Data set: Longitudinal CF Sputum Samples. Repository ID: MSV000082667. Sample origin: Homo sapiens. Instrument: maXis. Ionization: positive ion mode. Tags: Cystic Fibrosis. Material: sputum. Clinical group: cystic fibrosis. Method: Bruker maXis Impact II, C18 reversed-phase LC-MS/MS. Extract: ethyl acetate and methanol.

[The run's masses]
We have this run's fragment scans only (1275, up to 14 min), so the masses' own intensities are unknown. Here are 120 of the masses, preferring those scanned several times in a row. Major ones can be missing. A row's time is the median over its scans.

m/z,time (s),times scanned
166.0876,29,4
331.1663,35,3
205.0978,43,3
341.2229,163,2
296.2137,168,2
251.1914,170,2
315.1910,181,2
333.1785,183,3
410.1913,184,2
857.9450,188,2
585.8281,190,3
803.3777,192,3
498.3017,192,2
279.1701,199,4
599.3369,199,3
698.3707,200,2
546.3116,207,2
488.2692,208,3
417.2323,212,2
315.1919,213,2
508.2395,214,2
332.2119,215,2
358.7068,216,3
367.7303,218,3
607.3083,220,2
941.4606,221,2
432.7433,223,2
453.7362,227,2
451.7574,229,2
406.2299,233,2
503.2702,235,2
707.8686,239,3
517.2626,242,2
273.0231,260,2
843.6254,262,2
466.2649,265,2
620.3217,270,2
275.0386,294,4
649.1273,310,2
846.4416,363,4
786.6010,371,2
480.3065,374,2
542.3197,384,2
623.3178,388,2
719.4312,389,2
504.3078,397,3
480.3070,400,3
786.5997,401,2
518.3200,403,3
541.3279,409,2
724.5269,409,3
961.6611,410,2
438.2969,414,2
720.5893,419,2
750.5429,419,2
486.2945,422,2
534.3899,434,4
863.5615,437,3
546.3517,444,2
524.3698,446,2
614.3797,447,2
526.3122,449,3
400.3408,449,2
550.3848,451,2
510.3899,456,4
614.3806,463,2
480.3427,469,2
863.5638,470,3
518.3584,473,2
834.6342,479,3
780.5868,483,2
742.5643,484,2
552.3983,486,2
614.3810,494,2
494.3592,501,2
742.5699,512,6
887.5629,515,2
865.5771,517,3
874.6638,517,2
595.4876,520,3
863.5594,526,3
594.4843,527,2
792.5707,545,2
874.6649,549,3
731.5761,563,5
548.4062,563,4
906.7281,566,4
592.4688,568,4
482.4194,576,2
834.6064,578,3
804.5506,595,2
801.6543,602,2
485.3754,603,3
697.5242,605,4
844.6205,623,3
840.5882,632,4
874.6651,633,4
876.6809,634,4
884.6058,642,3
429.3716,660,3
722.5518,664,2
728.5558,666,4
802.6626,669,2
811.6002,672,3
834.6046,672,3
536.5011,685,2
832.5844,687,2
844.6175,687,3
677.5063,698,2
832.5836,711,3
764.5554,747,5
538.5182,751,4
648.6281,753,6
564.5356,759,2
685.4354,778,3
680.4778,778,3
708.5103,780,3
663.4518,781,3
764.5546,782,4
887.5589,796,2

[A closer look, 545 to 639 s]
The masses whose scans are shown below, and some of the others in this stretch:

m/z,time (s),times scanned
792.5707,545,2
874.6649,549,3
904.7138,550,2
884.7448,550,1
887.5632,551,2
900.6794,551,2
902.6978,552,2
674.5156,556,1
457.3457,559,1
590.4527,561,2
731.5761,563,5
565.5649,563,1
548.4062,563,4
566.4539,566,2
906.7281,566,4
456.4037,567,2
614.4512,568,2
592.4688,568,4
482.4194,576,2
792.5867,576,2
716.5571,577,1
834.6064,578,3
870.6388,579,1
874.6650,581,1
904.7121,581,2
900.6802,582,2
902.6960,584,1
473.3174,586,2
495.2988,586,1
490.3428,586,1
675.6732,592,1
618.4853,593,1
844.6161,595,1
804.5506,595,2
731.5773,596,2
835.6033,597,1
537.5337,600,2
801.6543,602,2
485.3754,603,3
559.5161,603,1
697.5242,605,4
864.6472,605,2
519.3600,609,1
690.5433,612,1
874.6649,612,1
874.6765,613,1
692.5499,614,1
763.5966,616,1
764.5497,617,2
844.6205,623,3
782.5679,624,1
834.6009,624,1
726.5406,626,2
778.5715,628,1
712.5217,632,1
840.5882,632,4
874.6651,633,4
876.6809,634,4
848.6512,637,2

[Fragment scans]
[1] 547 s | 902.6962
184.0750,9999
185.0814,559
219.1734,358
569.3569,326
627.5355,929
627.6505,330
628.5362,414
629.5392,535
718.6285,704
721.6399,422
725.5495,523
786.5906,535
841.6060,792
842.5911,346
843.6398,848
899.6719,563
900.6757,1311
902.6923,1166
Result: Fragment formulas: 725.5495 C42H78O7P+, 627.5355 C41H71O4+, 185.0814 C9H13O4+. Best ion formula, uncertain: C54H97NO7P+.

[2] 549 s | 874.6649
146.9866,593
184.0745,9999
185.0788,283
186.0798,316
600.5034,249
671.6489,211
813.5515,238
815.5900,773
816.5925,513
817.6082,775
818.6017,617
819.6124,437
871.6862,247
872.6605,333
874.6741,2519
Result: Best ion formula, uncertain: C52H93NO7P+. This scan alone may not settle the call.

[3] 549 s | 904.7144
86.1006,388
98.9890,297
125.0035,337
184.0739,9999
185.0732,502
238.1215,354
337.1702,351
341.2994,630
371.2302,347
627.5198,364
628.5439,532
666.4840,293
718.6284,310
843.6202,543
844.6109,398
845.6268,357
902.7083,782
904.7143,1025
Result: Assigned ions: 628.5439 C37H75NO4P+, 184.0739 C5H15NO4P+. Likely the lipid PC O-46:6 (C54H98NO7P, [M+H]+).

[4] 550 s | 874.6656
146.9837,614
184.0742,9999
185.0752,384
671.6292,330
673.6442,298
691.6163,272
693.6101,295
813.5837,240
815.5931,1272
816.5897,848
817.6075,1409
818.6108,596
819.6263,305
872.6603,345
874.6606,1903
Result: Losses from the precursor: C3H9N to 815.5931. Tentatively the lipid PC O-44:7 (C52H92NO7P, [M+H]+). This scan alone may not settle the call.

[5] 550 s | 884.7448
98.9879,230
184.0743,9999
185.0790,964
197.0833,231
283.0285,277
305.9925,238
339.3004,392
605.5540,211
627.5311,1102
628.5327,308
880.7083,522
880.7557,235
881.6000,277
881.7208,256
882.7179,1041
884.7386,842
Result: Level 3: PC O-44:2 | C52H102NO7P | [M+H]+.

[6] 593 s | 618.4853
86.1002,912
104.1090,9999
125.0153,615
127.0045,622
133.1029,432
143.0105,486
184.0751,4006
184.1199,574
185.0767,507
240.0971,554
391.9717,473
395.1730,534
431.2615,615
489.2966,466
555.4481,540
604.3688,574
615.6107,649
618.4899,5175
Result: Best ion formula, uncertain: C34H69NO6P+. Some main peaks are unassigned, so the spectrum may be mixed.

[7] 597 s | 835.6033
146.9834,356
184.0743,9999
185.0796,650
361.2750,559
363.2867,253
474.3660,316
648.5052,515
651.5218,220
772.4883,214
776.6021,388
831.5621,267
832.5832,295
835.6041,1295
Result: Likely the lipid PC 40:6 (C48H84NO8P, [M+H]+). What was isolated is the M+1 isotope of that ion.

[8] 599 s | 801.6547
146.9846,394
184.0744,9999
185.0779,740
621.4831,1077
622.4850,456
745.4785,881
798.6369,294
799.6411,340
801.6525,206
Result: Tentatively the lipid PC O-38:2 (C46H90NO7P, [M+H]+). What was isolated is the M+1 isotope of that ion.

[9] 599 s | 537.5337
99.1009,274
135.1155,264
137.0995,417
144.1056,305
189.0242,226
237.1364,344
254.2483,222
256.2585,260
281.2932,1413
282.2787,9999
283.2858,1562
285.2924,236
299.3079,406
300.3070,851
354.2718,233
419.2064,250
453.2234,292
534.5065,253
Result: [M+H]+ of C34H68N2O2; a weak lead is N-[2-(hexadecanoylamino)ethyl]hexadecanamide, CCCCCCCCCCCCCCCC(=O)NCCNC(=O)CCCCCCCCCCCCCCC or something close to it. This scan alone may not settle the call.

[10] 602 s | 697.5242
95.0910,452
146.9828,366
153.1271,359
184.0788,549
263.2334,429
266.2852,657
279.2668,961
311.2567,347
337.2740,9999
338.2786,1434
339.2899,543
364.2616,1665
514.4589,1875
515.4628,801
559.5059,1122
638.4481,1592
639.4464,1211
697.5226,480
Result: Best ion formula, uncertain: C37H75N2NaO6P+.

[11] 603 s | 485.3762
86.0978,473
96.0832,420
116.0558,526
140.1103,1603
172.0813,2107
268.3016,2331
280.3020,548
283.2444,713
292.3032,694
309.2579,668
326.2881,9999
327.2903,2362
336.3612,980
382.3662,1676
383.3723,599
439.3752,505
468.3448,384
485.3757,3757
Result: C27H53N2O3S+; most likely C27H52N2O3S as [M+H]+. No structure assigned. Likely class: Carboxylic acids and derivatives.

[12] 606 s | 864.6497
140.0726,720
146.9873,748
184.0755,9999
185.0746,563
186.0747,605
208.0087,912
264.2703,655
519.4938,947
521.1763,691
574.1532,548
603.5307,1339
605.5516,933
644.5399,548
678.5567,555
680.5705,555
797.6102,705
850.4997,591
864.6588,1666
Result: C50H91NO8P+; most likely C50H90NO8P as [M+H]+. No structure assigned. Likely class: Glycerophospholipids. This scan alone may not settle the call.

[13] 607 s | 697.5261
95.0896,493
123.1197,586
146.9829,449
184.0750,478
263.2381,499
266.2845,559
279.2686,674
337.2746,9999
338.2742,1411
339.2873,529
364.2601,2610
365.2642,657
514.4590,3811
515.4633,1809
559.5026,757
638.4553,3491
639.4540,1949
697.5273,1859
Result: Losses from the precursor: C3H9N to 638.4553. Fragment formulas: 638.4553 C34H66NNaO6P+, 514.4590 C32H61NNaO2+. Composition C37H75N2NaO6P+; not identified further.

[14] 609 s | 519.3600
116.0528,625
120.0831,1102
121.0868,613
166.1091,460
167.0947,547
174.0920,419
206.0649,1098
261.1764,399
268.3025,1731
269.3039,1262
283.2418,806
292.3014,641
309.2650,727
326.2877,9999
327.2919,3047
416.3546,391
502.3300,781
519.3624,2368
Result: Fragment formulas: 326.2877 C20H40NS+, 283.2418 C21H31+, 268.3025 C18H38N+, 206.0649 C11H12NOS+. C30H51N2O3S+; most likely C30H50N2O3S as [M+H]+. No structure assigned. Likely class: Carboxylic acids and derivatives.
Chance of each structure for C30H50N2O3S [M+H]+: CCCCCCCCC=CCCCCCCCCNC(CS)C(=O)NC(Cc1ccccc1)C(=O)O (in silico) 0.21 | other 0.79

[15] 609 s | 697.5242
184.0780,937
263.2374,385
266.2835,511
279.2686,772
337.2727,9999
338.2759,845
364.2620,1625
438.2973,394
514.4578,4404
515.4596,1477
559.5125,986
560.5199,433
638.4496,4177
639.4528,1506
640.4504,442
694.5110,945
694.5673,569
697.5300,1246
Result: Composition C37H75N2NaO6P+; not identified further.

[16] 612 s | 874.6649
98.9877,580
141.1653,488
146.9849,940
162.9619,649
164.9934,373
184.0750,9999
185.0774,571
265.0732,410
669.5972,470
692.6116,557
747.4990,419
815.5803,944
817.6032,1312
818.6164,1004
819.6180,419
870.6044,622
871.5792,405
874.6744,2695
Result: Tentatively the lipid PC O-44:7 (C52H92NO7P, [M+H]+). This scan alone may not settle the call.

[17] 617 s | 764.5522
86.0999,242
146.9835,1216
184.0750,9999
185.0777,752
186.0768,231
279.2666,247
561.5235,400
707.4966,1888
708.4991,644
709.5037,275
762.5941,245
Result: Assigned ions: 707.4966 C39H73NaO7P+, 146.9835 C4H4O4P+. Best ion formula, uncertain: C42H80NNaO7P+.

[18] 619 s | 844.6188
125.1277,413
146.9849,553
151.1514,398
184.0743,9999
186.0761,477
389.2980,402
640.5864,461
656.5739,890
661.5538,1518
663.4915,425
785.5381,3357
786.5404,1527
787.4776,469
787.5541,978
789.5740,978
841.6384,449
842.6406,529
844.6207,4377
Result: Best ion formula, uncertain: C48H88NNaO7P+.

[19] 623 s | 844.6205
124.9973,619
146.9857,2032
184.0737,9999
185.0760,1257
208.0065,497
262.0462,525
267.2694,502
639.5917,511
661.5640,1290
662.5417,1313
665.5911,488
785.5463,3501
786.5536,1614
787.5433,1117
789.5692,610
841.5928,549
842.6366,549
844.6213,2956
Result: Likely the lipid PC O-42:8 (C50H86NO7P, [M+H]+).

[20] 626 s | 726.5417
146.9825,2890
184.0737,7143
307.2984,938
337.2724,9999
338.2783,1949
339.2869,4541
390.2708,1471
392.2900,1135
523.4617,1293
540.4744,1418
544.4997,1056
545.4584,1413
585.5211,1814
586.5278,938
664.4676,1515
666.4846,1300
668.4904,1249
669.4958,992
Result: Losses from the precursor: C8H13NO5 to 523.4617. Assigned ions: 666.4846 C38H69NO6P+, 664.4676 C38H67NO6P+, 545.4584 C35H61O4+, 337.2724 C21H37O3+, 307.2984 C21H39O+, 184.0737 C5H15NO4P+. Best ion formula, uncertain: C41H77NO7P+.

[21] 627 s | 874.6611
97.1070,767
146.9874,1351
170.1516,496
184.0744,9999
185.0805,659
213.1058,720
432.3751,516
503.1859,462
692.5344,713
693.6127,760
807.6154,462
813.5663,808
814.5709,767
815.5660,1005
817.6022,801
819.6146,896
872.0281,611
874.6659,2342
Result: Tentatively the lipid PC O-44:7 (C52H92NO7P, [M+H]+). This scan alone may not settle the call.

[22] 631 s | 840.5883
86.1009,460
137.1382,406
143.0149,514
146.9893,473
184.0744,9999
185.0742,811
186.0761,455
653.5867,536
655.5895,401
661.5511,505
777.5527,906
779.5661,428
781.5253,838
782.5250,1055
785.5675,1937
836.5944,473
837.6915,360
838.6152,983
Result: Tentatively the lipid PC 42:8 (C50H84NO8P, [M+H-H2O]+).

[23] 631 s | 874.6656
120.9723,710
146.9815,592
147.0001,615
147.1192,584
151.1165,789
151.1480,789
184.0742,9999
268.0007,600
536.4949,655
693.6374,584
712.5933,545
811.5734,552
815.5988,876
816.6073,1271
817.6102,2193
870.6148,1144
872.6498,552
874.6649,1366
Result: Assigned product ions: 817.6102 C49H86O7P+, 184.0742 C5H15NO4P+. C52H93NO7P+; most likely C52H92NO7P as [M+H]+. No structure assigned.

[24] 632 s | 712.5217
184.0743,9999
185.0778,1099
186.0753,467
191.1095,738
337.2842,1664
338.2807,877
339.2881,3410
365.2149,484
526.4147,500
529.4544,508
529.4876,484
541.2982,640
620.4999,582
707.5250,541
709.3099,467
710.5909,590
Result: Lipid: PC O-32:4 (C40H74NO7P, [M+H]+).

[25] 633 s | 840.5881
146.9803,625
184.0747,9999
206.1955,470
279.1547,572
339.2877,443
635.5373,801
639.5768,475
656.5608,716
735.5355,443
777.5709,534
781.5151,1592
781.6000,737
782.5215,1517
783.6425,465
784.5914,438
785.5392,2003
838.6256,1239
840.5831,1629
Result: Losses from the precursor: C3H9N to 781.5151. Best ion formula, uncertain: C48H84NNaO7P+. Another ion of the same compound would help confirm this.

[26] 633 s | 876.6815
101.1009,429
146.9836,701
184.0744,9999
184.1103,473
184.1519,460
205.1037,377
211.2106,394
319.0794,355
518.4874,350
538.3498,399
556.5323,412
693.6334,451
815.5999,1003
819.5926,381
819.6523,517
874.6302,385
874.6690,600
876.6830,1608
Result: Assigned product ions: 556.5323 C34H70NO4+, 146.9836 C4H4O4P+. Best ion formula, uncertain: C50H96NNaO7P+.

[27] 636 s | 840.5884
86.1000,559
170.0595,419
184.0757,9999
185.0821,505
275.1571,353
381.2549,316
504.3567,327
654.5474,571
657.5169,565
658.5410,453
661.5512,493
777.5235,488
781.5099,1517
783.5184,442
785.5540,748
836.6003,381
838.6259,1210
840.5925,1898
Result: Tentatively the lipid PC 42:8 (C50H84NO8P, [M+H-H2O]+).

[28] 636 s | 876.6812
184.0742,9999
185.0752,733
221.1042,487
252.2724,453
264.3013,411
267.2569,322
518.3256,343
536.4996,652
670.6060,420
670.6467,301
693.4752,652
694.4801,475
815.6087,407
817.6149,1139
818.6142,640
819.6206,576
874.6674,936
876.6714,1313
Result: Losses from the precursor: C3H9N to 817.6149. C52H95NO7P+; most likely C52H94NO7P as [M+H]+. No structure assigned.

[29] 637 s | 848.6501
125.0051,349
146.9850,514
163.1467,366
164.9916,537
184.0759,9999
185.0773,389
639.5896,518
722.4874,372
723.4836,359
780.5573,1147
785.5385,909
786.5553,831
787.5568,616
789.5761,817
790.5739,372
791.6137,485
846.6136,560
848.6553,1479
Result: Fragments: 789.5761 C47H82O7P+, 184.0759 C12H10NO+, 146.9850 C4H4O4P+. C50H91NO7P+; most likely C50H90NO7P as [M+H]+. No structure assigned.

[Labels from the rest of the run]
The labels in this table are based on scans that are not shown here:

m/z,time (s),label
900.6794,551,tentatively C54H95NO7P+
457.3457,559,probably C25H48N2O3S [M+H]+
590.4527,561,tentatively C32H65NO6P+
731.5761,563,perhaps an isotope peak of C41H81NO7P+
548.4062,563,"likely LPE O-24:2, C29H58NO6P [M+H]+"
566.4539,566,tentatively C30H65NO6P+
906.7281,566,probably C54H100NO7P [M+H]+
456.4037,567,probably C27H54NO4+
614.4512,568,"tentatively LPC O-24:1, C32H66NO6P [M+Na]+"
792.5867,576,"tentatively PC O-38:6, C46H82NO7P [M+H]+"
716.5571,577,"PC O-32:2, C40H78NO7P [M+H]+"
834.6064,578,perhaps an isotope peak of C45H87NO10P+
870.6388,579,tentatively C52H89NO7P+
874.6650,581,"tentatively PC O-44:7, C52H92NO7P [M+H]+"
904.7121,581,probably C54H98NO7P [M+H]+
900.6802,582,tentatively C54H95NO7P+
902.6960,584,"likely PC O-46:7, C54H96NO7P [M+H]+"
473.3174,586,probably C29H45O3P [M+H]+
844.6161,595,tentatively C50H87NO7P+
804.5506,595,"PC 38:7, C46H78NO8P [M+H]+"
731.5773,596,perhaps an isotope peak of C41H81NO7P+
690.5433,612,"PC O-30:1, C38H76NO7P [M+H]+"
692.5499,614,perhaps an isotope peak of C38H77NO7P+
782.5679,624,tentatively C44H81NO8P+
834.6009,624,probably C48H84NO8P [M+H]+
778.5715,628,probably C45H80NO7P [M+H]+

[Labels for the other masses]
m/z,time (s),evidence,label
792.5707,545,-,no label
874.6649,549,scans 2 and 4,"tentatively PC O-44:7, C52H92NO7P [M+H]+"
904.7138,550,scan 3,"likely PC O-46:6, C54H98NO7P [M+H]+"
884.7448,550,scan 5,"PC O-44:2, C52H102NO7P [M+H]+"
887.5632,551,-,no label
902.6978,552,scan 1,tentatively C54H97NO7P+
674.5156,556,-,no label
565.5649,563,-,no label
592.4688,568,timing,probably [M+H]+ of the molecule that gives 614.4512 (tentatively LPC O-24:1)
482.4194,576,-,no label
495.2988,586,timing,probably [M+Na]+ of the molecule that gives 473.3174 (C29H45O3P)
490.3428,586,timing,probably [M+NH4]+ of the molecule that gives 473.3174 (C29H45O3P)
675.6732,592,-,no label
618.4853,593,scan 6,tentatively C34H69NO6P+ (the spectrum may be mixed)
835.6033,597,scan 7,perhaps an isotope peak of C48H85NO8P+
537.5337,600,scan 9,"tentatively N-[2-(hexadecanoylamino)ethyl]hexadecanamide or an isomer, C34H68N2O2 [M+H]+, usually a lab contaminant"
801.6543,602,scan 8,perhaps an isotope peak of C46H91NO7P+
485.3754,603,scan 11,probably C27H52N2O3S [M+H]+
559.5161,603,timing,"probably [M+Na]+ of the molecule that gives 537.5337 (tentatively N-[2-(hexadecanoylamino)ethyl]hexadecanamide or an isomer), usually a lab contaminant"
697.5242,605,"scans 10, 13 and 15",tentatively C37H75N2NaO6P+
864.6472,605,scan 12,probably C50H90NO8P [M+H]+
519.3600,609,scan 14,probably C30H50N2O3S [M+H]+
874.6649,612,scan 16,"tentatively PC O-44:7, C52H92NO7P [M+H]+"
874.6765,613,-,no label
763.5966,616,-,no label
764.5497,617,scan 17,tentatively C42H80NNaO7P+
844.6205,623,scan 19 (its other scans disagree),"likely PC O-42:8, C50H86NO7P [M+H]+"
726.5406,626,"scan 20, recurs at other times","tentatively C41H77NO7P+ (perhaps background, or a peak's tail)"
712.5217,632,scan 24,"PC O-32:4, C40H74NO7P [M+H]+"
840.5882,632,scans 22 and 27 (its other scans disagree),"tentatively PC 42:8, C50H84NO8P [M+H-H2O]+"
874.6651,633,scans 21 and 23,"tentatively PC O-44:7, C52H92NO7P [M+H]+"
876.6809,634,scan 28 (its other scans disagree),probably C52H94NO7P [M+H]+
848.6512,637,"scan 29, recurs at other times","probably C50H90NO7P [M+H]+ (perhaps background, or a peak's tail)"

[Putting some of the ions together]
- At 568 s, 2 masses probably come from one molecule, tentatively LPC O-24:1 (C32H66NO6P): 614.4512 [M+Na]+ and 592.4688 [M+H]+.
- At 586 s, 3 masses probably come from one molecule, C29H45O3P: 473.3174 [M+H]+, 495.2988 [M+Na]+ and 490.3428 [M+NH4]+.
- At 600 s, 2 masses probably come from one molecule, tentatively N-[2-(hexadecanoylamino)ethyl]hexadecanamide or an isomer (C34H68N2O2), usually a lab contaminant: 537.5337 [M+H]+ and 559.5161 [M+Na]+.